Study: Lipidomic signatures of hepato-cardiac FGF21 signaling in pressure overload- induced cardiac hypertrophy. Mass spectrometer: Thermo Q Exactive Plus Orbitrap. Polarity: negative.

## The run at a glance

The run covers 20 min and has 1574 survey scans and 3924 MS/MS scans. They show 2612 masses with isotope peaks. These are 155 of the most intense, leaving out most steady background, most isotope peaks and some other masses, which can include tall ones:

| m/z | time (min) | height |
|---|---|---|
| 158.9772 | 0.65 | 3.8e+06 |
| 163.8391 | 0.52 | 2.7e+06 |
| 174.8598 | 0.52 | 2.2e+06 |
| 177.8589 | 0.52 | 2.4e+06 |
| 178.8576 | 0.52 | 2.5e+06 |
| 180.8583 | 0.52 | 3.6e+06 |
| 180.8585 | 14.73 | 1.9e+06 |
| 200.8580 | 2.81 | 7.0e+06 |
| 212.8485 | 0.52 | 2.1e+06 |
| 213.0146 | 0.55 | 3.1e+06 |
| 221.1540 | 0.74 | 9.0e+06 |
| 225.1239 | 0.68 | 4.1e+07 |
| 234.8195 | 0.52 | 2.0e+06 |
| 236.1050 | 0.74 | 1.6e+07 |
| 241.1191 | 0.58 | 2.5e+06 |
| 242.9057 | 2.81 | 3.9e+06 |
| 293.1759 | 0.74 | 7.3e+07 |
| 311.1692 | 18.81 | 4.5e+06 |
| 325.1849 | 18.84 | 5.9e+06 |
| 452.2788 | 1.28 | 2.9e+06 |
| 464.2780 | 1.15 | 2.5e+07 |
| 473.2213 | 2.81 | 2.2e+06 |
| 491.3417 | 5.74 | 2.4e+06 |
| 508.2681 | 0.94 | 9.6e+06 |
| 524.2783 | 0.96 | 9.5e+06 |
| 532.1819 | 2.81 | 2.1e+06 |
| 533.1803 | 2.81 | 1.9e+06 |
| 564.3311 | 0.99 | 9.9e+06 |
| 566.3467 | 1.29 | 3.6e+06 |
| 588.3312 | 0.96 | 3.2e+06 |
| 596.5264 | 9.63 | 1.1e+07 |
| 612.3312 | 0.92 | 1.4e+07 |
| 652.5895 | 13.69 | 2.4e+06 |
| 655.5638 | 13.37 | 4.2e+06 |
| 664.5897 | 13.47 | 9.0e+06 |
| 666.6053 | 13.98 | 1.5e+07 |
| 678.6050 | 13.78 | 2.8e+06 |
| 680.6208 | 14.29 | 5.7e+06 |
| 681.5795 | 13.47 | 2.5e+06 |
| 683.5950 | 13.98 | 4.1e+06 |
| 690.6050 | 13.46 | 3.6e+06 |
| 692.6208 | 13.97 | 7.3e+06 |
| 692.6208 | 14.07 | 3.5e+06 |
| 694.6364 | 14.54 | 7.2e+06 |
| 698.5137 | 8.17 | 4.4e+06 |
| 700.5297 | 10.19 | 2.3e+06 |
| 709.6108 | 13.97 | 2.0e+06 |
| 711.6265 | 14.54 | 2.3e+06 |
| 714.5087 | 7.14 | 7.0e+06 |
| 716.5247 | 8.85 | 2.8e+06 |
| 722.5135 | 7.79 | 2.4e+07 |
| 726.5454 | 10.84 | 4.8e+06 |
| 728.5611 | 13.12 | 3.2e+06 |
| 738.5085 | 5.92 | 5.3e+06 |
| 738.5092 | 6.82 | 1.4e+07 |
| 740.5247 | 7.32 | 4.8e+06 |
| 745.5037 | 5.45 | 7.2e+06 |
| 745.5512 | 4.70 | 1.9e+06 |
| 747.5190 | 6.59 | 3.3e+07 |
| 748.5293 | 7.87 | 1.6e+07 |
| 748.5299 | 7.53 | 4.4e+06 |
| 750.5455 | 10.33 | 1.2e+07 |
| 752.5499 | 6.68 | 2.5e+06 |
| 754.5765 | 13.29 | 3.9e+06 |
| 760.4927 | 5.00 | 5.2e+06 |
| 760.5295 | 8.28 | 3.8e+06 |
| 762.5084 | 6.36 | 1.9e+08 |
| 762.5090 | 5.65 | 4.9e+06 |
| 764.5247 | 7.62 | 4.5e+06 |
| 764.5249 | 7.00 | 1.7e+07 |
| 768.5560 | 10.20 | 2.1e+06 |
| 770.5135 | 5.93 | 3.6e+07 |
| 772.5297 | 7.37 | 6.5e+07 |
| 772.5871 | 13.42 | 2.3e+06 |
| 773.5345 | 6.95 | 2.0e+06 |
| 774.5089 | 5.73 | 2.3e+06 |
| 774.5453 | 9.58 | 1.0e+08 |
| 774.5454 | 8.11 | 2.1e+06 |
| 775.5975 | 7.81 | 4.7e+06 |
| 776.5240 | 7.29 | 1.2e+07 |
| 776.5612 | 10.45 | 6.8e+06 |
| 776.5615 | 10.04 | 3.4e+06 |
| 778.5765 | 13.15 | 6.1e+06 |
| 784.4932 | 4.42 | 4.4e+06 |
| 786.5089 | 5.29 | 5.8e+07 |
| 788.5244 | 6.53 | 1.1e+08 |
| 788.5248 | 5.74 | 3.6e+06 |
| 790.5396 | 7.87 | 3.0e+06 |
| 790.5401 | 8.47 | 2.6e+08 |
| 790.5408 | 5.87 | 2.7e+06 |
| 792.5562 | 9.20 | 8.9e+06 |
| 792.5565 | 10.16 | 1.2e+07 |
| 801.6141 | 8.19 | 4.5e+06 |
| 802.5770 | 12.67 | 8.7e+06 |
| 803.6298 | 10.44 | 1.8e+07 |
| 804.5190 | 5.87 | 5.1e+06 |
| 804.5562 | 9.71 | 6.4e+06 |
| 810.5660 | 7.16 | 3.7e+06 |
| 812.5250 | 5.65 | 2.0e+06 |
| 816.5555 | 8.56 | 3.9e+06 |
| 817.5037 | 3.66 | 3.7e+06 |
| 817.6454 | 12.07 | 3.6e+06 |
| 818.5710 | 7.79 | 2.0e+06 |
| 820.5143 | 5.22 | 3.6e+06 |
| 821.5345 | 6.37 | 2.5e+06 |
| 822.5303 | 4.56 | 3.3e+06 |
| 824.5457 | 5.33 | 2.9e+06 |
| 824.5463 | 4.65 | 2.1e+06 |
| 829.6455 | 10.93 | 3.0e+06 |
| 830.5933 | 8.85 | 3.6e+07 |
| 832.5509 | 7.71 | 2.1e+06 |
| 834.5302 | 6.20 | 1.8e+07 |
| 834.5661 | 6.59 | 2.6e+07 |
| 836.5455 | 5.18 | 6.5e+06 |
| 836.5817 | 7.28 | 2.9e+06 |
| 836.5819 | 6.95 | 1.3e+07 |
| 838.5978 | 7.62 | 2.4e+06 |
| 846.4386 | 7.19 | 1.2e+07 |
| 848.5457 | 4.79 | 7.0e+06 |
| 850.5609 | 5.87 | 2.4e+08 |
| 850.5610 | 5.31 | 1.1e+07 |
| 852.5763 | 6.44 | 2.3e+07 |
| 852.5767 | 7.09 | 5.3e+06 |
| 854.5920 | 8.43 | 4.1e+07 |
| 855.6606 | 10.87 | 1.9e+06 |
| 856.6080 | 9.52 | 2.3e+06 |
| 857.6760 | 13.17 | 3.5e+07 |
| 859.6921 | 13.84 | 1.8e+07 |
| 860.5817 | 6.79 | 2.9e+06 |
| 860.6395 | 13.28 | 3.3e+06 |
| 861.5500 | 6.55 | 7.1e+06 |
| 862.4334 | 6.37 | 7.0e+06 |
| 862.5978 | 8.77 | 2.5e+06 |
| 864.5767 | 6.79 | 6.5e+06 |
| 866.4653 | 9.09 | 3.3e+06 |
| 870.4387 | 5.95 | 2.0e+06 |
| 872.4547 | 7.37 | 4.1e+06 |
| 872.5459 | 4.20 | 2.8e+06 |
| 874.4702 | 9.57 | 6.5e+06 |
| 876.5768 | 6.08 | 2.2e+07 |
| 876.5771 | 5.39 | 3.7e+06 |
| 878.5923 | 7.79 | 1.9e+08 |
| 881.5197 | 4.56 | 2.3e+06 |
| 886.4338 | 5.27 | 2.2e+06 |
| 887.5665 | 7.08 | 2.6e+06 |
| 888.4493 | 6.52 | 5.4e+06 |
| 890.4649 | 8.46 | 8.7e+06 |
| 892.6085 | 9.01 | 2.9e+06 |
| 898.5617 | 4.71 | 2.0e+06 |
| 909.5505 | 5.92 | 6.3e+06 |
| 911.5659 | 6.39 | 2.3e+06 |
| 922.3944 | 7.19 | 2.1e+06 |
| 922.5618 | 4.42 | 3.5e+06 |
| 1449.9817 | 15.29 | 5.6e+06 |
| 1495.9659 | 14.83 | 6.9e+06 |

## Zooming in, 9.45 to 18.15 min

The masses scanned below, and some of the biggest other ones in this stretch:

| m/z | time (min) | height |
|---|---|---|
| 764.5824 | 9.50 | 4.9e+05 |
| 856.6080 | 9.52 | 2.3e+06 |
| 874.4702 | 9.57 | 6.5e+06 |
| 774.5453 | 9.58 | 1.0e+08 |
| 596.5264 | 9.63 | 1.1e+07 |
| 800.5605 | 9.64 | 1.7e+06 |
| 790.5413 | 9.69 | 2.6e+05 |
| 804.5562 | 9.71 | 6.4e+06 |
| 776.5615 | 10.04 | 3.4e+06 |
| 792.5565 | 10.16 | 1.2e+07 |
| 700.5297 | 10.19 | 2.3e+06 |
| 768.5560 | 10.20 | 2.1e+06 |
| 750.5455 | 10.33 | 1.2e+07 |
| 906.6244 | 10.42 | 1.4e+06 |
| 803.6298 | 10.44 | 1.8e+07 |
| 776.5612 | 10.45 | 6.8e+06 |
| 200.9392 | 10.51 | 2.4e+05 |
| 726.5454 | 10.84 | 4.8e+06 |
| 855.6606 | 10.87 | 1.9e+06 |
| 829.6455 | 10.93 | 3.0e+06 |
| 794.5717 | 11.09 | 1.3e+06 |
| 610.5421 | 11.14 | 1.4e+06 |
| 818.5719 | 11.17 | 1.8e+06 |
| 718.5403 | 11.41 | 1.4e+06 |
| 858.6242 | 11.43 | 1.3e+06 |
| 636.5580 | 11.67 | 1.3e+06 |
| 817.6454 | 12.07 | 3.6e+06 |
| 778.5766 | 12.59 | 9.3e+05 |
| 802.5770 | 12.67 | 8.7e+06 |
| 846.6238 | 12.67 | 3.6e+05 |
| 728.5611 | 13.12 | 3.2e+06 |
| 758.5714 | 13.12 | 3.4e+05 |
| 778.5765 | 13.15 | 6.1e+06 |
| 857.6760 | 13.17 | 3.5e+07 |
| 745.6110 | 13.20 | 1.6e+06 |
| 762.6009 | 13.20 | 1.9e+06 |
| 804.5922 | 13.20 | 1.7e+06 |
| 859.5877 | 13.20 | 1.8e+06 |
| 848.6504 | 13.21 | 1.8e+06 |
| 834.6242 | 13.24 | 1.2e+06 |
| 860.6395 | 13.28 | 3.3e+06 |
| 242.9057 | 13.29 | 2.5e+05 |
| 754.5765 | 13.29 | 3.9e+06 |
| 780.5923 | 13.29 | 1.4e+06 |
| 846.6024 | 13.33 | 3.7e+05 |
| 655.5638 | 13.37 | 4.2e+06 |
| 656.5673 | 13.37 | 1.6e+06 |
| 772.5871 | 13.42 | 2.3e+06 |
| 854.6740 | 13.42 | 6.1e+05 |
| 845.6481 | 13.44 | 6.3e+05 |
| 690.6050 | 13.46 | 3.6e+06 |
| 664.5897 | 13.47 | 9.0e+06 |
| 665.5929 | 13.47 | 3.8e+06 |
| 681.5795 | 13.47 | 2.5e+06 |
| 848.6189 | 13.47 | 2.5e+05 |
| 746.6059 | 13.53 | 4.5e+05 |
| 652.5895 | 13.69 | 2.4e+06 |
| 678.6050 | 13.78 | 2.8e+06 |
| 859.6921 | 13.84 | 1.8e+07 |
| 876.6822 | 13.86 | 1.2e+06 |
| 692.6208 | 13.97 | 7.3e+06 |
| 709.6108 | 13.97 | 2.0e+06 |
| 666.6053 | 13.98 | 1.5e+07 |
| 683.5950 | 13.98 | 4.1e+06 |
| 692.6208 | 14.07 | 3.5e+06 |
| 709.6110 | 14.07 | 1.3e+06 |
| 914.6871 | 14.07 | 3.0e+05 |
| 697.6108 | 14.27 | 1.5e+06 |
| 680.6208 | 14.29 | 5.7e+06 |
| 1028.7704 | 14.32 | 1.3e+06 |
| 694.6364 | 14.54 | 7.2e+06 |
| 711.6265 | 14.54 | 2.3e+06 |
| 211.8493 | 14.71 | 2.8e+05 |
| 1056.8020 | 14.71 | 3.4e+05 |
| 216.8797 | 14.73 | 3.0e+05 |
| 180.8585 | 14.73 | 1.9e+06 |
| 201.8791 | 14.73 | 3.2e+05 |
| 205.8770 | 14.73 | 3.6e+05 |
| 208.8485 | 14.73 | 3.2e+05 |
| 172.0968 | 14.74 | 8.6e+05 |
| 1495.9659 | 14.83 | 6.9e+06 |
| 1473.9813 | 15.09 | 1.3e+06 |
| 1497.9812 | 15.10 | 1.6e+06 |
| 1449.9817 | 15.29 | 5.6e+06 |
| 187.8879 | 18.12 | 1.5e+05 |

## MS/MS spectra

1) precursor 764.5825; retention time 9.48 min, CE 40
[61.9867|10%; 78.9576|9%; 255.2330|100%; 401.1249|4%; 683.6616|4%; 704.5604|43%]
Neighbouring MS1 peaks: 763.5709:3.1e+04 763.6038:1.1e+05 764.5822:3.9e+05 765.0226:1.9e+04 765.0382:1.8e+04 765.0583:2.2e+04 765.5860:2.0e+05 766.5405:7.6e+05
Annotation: Ion formula C41H83NO9P-; adduct and structure open. Class: Glycerophospholipids.
Annotated peaks:
m/z 255.2330 C16H31O2-
m/z 704.5604 C39H79NO7P- (C2H4O2 lost)

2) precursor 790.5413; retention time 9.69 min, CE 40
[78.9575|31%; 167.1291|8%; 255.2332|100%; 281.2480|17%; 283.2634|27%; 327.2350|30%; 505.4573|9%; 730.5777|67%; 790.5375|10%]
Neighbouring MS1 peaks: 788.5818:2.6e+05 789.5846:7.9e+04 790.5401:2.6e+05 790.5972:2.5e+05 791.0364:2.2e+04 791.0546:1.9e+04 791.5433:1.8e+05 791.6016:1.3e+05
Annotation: Ion C45H77NO8P-, likely [M-H]- of C45H78NO8P; structure open. Class: Glycerophospholipids. The spectrum may be mixed.
Annotated peaks:
m/z 255.2332 C16H31O2-
m/z 281.2480 C18H33O2-
m/z 283.2634 C18H35O2-
m/z 790.5375 precursor
Candidates for C45H78NO8P [M-H]-, with the chance of each:
PE-NMe2(22:6(4Z,7Z,10Z,13Z,16Z,19Z)/16:0), CCC=CCC=CCC=CCC=CCC=CCC=CCCC(=O)OCC(COP(=O)(O)OCCN(C)C)OC(=O)CCCCCCCCCCCCCCC (14%)
PE-NMe2(16:0/22:6(4Z,7Z,10Z,13Z,16Z,19Z)), CCC=CCC=CCC=CCC=CCC=CCC=CCCC(=O)OC(COC(=O)CCCCCCCCCCCCCCC)COP(=O)(O)OCCN(C)C (13%)
PE-NMe2(20:5(5Z,8Z,11Z,14Z,17Z)/18:1(9Z)), CCC=CCC=CCC=CCC=CCC=CCCCC(=O)OCC(COP(=O)(O)OCCN(C)C)OC(=O)CCCCCCCC=CCCCCCCCC (9%)
PE-NMe2(18:1(9Z)/20:5(5Z,8Z,11Z,14Z,17Z)), CCC=CCC=CCC=CCC=CCC=CCCCC(=O)OC(COC(=O)CCCCCCCC=CCCCCCCCC)COP(=O)(O)OCCN(C)C (7%)
something else (57%)

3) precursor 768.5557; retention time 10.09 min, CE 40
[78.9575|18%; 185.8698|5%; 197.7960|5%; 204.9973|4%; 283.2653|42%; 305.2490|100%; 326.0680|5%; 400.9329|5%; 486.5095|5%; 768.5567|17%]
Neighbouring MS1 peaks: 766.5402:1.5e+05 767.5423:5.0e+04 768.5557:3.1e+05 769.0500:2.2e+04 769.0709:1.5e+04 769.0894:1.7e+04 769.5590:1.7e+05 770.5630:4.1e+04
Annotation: Ion C43H79NO8P-, likely [M-H]- of C43H80NO8P; structure open. Class: Glycerophospholipids.
Annotated peaks:
m/z 305.2490 C20H33O2-
m/z 768.5567 precursor

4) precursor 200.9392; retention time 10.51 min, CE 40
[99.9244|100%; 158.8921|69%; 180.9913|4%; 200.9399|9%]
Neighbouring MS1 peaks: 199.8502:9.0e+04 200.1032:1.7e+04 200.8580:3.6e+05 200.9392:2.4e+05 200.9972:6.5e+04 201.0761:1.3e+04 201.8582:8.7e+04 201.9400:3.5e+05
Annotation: Likely inorganic or metal-containing ion. The spectrum may be mixed.

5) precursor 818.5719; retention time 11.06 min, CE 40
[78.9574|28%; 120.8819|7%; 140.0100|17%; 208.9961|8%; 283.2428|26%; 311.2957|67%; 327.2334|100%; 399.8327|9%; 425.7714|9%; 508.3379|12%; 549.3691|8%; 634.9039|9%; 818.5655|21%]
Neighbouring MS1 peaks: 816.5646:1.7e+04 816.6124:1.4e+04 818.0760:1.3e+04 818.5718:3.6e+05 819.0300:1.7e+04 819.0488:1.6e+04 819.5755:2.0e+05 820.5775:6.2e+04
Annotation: Ion C47H81NO8P-, likely [M-H]- of C47H82NO8P; structure open. Class: Glycerophospholipids.
Annotated peaks:
m/z 283.2428 C21H31-
m/z 311.2957 C20H39O2-
m/z 327.2334 C22H31O2-
m/z 818.5655 precursor

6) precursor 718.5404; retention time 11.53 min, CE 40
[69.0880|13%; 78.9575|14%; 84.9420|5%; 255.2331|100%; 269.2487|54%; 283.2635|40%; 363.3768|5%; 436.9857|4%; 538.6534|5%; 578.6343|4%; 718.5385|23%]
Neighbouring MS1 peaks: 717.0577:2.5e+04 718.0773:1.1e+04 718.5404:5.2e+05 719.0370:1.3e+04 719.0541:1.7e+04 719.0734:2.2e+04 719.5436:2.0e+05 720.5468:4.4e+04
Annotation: Ion C39H77NO8P-, likely [M-H]- of C39H78NO8P; structure open. Class: Glycerophospholipids.
Annotated peaks:
m/z 255.2331 C16H31O2-
m/z 269.2487 C17H33O2-
m/z 283.2635 C18H35O2-
m/z 718.5385 precursor
Candidates for C39H78NO8P [M-H]-, with the chance of each:
CCCCCCCCCCCCCCCCC(=O)OC(COC(=O)CCCCCCCCCCCCCCC)COP(=O)(O)OCCNC (in silico) (7%)
CCCCCCCCCCCCCCCCC(=O)OCC(COP(=O)(O)OCCNC)OC(=O)CCCCCCCCCCCCCCC (in silico) (6%)
something else (87%)

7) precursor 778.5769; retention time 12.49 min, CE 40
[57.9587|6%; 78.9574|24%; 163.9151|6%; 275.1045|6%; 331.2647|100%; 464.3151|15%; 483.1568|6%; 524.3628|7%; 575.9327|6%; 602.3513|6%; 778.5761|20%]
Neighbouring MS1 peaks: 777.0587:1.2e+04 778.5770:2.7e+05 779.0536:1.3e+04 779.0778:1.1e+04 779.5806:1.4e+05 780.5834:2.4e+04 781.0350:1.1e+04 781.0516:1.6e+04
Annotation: Ion C45H81NO7P-, likely [M-H]- of C45H82NO7P; structure open. Class: Glycerophospholipids.
Annotated peaks:
m/z 275.1045 C12H20O5P-
m/z 331.2647 C22H35O2-
m/z 464.3151 C23H47NO6P-
m/z 778.5761 precursor

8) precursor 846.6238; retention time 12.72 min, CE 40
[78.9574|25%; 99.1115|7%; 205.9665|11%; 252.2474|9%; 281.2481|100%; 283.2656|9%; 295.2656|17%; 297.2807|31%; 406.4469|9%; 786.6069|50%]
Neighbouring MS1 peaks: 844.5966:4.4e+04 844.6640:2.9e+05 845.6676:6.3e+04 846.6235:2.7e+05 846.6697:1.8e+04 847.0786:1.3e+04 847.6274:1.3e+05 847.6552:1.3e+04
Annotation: Ion formula C46H89NO10P-; adduct and structure open. This scan alone may not settle the call.

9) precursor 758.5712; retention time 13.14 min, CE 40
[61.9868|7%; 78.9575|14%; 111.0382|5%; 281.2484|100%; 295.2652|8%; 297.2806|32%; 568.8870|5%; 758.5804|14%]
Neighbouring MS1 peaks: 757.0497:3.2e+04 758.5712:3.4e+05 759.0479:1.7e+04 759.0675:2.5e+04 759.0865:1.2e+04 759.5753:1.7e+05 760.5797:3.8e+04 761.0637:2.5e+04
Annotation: Ion C42H81NO8P-, likely [M-H]- of C42H82NO8P; structure open. Class: Glycerophospholipids.
Annotated peaks:
m/z 281.2484 C18H33O2-
m/z 297.2806 C19H37O2-

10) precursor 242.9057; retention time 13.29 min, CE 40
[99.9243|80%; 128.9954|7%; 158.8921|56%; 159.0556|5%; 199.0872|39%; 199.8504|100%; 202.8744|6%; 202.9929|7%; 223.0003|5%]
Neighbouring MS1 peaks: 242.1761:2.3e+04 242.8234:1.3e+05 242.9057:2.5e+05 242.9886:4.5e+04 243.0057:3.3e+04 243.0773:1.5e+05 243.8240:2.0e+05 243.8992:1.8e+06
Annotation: Likely inorganic or metal-containing ion. The spectrum may be mixed.

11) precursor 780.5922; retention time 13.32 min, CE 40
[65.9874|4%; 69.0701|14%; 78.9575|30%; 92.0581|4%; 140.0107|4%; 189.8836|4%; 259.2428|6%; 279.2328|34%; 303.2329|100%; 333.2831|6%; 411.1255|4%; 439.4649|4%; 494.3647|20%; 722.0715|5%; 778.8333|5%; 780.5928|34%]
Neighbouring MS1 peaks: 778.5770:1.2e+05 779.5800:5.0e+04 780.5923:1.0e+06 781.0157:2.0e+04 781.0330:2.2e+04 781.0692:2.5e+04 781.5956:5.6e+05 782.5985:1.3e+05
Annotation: [M-H]- of PE O-40:4, C45H84NO7P.
Annotated peaks:
m/z 69.0701 C5H9-
m/z 259.2428 C19H31-
m/z 279.2328 C18H31O2-
m/z 303.2329 C20H31O2-
m/z 780.5928 precursor

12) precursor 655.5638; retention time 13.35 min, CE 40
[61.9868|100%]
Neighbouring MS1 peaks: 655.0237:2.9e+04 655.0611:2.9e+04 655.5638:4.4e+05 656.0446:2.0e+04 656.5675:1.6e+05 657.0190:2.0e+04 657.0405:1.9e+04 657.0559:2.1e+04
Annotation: Tentative composition C38H75N2O6-. Another ion of the same compound would help confirm this. Much of the strong signal is not assigned to this ion.

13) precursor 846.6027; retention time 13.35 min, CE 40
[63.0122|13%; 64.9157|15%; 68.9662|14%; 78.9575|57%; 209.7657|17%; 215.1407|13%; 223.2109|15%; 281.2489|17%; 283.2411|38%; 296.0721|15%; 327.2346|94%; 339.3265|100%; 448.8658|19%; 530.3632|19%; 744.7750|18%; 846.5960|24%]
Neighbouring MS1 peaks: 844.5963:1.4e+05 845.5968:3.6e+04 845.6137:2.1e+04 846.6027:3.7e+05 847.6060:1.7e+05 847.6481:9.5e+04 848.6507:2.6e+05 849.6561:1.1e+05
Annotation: Ion formula C49H85NO8P-; adduct and structure open. This scan alone may not settle the call.

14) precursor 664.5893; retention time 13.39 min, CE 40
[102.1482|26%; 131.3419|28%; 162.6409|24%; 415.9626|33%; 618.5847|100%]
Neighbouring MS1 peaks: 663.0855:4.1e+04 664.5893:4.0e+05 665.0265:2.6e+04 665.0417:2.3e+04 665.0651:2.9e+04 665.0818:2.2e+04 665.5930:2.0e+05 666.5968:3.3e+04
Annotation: Tentative composition C41H78NO5-. This scan alone may not settle the call. Much of the strong signal is not assigned to this ion.

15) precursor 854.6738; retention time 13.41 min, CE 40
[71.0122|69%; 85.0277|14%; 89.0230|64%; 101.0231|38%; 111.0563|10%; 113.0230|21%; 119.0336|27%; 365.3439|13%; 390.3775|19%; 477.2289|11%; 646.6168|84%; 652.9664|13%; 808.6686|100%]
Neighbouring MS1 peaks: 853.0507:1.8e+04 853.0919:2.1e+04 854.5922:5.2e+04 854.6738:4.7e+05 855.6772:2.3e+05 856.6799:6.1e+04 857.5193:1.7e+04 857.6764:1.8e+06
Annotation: Ion formula C49H92NO10-; adduct and structure open.

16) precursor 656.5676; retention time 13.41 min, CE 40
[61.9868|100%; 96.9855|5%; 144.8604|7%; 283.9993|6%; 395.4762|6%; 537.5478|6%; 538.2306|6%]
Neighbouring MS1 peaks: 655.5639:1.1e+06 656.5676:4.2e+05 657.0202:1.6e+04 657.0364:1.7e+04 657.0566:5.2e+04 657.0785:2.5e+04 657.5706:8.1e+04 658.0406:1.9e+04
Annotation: Likely inorganic or metal-containing ion.

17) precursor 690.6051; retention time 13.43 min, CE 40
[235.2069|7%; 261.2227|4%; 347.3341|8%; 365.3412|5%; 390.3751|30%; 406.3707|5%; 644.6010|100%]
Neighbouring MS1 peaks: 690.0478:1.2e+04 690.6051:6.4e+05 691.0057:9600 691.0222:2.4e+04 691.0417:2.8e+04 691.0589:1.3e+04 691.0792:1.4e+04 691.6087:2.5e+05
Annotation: Ion formula C43H80NO5-; adduct and structure open.

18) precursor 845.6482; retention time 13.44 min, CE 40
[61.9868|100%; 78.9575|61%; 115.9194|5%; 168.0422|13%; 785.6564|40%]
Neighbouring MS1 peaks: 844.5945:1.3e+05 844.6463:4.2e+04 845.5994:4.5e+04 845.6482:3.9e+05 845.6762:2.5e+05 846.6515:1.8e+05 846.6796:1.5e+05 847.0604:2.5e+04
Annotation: Tentative composition C47H91NO9P-. What was isolated is the M+1 isotope of that ion.

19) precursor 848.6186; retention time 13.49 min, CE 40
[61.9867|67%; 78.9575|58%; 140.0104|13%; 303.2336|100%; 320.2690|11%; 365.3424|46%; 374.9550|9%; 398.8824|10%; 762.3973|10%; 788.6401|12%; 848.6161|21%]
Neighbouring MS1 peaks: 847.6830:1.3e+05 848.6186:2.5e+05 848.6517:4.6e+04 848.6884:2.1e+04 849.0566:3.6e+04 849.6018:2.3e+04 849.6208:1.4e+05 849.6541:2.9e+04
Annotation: [M-H]- of PE 20:4_24:1, C49H88NO8P (rule-based lipid annotation). Double-bond positions are not determined.
Annotated peaks:
m/z 140.0104 C6H4O4-•
m/z 303.2336 C20H31O2-
m/z 365.3424 C24H45O2-
m/z 848.6161 precursor

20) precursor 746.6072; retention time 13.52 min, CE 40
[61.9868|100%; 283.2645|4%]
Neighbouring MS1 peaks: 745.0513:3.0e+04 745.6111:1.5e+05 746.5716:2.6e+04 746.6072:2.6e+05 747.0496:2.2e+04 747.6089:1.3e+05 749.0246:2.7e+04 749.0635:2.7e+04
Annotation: Tentative composition C43H85ClNO6-. Another ion of the same compound would help confirm this. Much of the strong signal is not assigned to this ion.

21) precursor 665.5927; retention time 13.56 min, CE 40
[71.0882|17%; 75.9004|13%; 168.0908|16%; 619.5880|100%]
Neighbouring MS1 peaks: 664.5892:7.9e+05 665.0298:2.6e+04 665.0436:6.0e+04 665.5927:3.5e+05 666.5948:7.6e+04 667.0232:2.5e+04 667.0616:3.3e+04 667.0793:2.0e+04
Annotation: Likely inorganic or metal-containing ion.

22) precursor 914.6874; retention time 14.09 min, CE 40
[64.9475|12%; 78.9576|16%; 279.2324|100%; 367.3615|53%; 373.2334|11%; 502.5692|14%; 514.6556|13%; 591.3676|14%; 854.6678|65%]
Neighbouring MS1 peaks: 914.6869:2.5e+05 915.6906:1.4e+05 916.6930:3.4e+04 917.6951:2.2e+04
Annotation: Ion formula C51H97NO10P-; adduct and structure open. This scan alone may not settle the call.

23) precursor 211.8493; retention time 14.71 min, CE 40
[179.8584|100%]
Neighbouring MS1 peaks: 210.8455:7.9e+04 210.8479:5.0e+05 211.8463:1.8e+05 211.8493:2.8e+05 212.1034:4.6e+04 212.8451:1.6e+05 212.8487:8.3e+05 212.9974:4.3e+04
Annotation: Likely inorganic or metal-containing ion.

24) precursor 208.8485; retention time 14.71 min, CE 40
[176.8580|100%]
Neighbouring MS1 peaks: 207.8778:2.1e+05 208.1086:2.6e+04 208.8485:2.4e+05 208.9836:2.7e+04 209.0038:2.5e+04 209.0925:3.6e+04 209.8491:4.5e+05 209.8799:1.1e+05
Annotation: Likely inorganic or metal-containing ion.

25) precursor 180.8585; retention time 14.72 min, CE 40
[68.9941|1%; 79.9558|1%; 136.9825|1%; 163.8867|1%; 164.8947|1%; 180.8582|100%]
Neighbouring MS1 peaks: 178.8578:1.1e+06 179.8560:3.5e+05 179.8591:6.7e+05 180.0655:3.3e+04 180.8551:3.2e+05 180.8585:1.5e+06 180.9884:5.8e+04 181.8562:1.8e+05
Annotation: Likely inorganic or metal-containing ion.

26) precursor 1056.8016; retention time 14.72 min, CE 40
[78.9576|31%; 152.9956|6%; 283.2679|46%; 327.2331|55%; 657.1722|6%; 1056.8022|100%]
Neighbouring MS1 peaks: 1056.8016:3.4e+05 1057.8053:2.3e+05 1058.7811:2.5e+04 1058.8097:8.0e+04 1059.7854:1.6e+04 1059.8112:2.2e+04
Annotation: Ion C63H111NO9P-, likely [M-H]- of C63H112NO9P; structure open.

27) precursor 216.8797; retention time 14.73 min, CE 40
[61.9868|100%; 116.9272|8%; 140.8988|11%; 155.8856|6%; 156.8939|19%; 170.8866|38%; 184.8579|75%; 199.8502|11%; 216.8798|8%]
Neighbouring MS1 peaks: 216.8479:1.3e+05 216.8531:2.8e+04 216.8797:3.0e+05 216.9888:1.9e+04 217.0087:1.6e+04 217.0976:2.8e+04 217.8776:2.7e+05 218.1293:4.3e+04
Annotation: Likely inorganic or metal-containing ion.

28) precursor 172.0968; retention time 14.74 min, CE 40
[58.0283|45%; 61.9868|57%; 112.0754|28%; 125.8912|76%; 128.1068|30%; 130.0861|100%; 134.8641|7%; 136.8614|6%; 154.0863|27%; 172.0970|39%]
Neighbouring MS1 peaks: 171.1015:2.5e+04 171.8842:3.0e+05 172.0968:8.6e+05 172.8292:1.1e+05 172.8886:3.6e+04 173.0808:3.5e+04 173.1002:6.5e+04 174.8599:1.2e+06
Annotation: Tentative composition C8H14NO3-.

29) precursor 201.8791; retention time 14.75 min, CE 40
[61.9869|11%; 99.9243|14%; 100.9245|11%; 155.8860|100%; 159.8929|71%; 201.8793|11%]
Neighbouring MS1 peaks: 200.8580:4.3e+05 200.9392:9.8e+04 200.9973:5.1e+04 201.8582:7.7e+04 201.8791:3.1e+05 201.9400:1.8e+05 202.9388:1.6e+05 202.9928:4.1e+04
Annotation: Likely inorganic or metal-containing ion.

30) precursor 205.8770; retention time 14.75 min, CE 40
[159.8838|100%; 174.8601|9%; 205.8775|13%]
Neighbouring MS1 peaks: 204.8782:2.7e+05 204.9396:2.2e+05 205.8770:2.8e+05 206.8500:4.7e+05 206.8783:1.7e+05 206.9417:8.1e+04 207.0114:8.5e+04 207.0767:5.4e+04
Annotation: Likely inorganic or metal-containing ion.

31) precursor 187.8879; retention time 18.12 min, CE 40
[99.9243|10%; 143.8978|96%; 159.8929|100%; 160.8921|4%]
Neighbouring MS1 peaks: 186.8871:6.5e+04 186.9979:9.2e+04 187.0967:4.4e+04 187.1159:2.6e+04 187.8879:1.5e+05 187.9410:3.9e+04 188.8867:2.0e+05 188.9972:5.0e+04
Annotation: Likely inorganic or metal-containing ion.

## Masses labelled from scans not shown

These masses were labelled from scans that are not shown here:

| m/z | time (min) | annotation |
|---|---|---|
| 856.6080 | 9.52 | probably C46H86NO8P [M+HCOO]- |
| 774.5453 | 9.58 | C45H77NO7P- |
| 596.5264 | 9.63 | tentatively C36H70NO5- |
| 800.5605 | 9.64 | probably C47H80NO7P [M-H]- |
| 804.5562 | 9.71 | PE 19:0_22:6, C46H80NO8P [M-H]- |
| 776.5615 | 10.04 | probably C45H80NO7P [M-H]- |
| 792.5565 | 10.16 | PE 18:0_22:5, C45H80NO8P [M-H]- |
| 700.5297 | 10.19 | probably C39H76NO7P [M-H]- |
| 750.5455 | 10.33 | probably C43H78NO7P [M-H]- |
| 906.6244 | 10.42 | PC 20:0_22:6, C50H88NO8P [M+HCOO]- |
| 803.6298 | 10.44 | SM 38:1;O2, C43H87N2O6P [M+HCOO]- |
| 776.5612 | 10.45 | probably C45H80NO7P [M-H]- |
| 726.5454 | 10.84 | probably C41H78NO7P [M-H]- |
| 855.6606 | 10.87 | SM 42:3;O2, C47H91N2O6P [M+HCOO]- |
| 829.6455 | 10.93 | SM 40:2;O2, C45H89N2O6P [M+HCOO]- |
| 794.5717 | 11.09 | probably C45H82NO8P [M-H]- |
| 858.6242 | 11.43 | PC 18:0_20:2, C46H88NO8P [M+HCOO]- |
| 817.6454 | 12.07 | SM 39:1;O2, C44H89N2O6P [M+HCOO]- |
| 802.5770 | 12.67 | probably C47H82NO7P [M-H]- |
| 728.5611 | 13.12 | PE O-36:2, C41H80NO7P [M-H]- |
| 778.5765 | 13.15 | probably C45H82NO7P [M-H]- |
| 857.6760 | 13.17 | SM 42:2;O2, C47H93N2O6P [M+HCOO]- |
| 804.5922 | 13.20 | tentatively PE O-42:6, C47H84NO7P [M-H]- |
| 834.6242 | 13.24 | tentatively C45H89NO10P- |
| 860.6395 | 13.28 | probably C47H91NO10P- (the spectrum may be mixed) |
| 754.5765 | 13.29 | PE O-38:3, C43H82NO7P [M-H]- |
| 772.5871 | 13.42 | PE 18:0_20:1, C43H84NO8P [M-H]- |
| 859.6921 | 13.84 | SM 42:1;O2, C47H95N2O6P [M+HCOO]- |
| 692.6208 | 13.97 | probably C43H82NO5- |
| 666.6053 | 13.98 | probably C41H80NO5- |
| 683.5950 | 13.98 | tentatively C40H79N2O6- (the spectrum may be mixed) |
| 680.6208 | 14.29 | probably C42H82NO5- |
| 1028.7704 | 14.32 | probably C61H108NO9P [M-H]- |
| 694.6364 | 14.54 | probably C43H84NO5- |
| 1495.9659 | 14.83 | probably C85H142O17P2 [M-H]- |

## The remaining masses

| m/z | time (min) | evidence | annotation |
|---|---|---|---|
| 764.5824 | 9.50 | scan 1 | C41H83NO9P- |
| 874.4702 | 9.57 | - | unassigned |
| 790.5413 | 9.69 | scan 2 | probably C45H78NO8P [M-H]- (the spectrum may be mixed) |
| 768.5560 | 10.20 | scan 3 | probably C43H80NO8P [M-H]- |
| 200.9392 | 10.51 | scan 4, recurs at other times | probably an inorganic or metal-containing ion (perhaps background, or a peak's tail) |
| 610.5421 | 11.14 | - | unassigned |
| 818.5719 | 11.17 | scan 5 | probably C47H82NO8P [M-H]- |
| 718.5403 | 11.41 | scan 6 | probably C39H78NO8P [M-H]- |
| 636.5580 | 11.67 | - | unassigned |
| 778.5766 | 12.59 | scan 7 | probably C45H82NO7P [M-H]- |
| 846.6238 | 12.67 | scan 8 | probably C46H89NO10P- |
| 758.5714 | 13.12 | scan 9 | probably C42H82NO8P [M-H]- |
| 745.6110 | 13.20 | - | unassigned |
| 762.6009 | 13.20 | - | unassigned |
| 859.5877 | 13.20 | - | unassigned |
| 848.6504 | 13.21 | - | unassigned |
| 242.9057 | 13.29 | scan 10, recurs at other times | probably an inorganic or metal-containing ion (perhaps background, or a peak's tail) |
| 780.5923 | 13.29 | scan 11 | PE O-40:4, C45H84NO7P [M-H]- |
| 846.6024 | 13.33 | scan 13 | probably C49H85NO8P- |
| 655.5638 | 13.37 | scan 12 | tentatively C38H75N2O6- (the spectrum may be mixed) |
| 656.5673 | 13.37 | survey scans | probably an isotope peak of 655.5638 |
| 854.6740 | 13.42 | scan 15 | probably C49H92NO10- |
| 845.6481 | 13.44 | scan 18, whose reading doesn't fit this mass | unassigned |
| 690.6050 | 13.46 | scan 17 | probably C43H80NO5- |
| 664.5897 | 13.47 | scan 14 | tentatively C41H78NO5- (the spectrum may be mixed) |
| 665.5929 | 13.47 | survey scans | probably an isotope peak of 664.5897 |
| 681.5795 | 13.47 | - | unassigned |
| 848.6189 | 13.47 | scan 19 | PE 20:4_24:1, C49H88NO8P [M-H]- |
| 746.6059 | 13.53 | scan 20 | tentatively C43H85ClNO6- (the spectrum may be mixed) |
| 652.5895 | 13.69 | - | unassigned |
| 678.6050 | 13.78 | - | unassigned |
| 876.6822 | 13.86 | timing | probably [M+NO3]- of the molecule that gives 859.6921 (SM 42:1;O2) |
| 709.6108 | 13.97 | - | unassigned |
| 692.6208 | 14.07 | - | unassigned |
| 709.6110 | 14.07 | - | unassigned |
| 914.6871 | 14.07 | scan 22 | probably C51H97NO10P- |
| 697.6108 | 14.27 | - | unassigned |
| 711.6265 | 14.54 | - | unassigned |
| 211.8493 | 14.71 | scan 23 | probably an inorganic or metal-containing ion |
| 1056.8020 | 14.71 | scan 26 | probably C63H112NO9P [M-H]- |
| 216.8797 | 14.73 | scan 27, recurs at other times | probably an inorganic or metal-containing ion (perhaps background, or a peak's tail) |
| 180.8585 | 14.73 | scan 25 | probably an inorganic or metal-containing ion |
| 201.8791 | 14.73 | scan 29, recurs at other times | probably an inorganic or metal-containing ion (perhaps background, or a peak's tail) |
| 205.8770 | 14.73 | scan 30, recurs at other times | probably an inorganic or metal-containing ion (perhaps background, or a peak's tail) |
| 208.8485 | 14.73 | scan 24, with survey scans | probably an isotope peak of 206.8500 |
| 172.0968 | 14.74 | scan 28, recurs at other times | tentatively C8H14NO3- (perhaps background, or a peak's tail) |
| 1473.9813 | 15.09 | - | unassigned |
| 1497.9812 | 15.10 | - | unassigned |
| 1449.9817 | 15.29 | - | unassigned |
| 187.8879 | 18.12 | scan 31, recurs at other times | probably an inorganic or metal-containing ion (perhaps background, or a peak's tail) |

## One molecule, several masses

- At 13.84 min, 2 masses probably come from one molecule, SM 42:1;O2 (C47H95N2O6P): 859.6921 [M+HCOO]- and 876.6822 [M+NO3]-.